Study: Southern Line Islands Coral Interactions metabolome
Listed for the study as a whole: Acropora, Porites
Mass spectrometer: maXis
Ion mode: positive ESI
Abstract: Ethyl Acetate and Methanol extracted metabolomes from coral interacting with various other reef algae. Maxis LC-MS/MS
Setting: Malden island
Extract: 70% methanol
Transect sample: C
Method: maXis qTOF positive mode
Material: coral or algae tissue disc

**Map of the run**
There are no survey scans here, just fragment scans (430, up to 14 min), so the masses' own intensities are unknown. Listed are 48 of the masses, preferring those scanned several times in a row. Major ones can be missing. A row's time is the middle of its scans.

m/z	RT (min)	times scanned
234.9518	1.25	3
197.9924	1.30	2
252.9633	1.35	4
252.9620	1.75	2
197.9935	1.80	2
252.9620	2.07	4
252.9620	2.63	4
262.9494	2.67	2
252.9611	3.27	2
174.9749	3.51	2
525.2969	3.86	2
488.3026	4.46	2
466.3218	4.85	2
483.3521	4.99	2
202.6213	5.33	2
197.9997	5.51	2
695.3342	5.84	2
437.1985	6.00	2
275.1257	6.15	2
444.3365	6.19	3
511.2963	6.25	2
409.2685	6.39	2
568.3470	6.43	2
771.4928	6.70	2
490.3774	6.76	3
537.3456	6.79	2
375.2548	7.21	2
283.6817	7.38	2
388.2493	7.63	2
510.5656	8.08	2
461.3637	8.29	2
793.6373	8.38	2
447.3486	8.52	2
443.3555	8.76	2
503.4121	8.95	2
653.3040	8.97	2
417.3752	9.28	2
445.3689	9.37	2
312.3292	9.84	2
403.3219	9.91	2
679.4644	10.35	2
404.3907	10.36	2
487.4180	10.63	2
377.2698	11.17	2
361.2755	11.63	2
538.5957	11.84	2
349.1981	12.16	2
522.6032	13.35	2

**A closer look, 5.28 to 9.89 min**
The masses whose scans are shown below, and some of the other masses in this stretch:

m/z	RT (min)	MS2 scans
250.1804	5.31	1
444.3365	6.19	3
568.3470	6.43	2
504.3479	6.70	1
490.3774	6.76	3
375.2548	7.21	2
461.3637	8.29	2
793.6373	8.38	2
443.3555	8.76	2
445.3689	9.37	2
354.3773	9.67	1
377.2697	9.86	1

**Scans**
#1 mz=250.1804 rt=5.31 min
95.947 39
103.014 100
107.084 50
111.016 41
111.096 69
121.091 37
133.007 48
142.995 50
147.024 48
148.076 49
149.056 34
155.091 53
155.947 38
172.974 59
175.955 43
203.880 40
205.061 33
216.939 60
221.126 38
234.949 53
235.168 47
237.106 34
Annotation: Tentative composition C15H24NO2+. Some main peaks are unassigned, so the spectrum may be mixed.

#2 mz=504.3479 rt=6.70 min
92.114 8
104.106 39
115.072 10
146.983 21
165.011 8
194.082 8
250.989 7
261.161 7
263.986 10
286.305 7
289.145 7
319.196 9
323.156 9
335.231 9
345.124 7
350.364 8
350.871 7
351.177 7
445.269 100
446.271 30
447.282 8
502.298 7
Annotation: Tentative composition C26H51NO6P+. Another ion of the same compound would help confirm this. Confidence 0.70.
Fragment ions:
- 447.282 C23H44O6P+ (loss of C3H7N)
- 445.269 C23H42O6P+ (loss of C3H9N)
- 194.082 C10H12NO3+
- 146.983 C4H4O4P+
- 104.106 C5H14NO+

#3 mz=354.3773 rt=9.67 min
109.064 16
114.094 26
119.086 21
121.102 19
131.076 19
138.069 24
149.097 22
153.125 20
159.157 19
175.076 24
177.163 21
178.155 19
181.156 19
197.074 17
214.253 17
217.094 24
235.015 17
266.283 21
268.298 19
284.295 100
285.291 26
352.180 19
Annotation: Tentative composition C23H48NO+. The call may need more than this one scan. Some main peaks are unassigned, so the spectrum may be mixed.

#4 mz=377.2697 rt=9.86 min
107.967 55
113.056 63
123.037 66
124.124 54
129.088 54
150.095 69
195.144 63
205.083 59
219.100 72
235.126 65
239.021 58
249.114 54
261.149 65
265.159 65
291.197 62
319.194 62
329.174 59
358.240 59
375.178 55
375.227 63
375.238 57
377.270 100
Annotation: Tentative composition C23H37O4+. Some main peaks are unassigned, so the spectrum may be mixed.

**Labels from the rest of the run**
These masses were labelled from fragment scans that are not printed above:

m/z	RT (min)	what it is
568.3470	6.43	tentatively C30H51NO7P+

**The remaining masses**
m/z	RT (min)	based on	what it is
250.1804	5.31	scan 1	tentatively C15H24NO2+ (the spectrum may be mixed)
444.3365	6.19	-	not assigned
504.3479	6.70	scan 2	tentatively C26H51NO6P+
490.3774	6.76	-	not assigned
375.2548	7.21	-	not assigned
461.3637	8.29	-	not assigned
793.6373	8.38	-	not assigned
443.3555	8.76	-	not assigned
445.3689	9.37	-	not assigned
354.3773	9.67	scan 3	tentatively C23H48NO+ (the spectrum may be mixed)
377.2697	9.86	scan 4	tentatively C23H37O4+ (the spectrum may be mixed)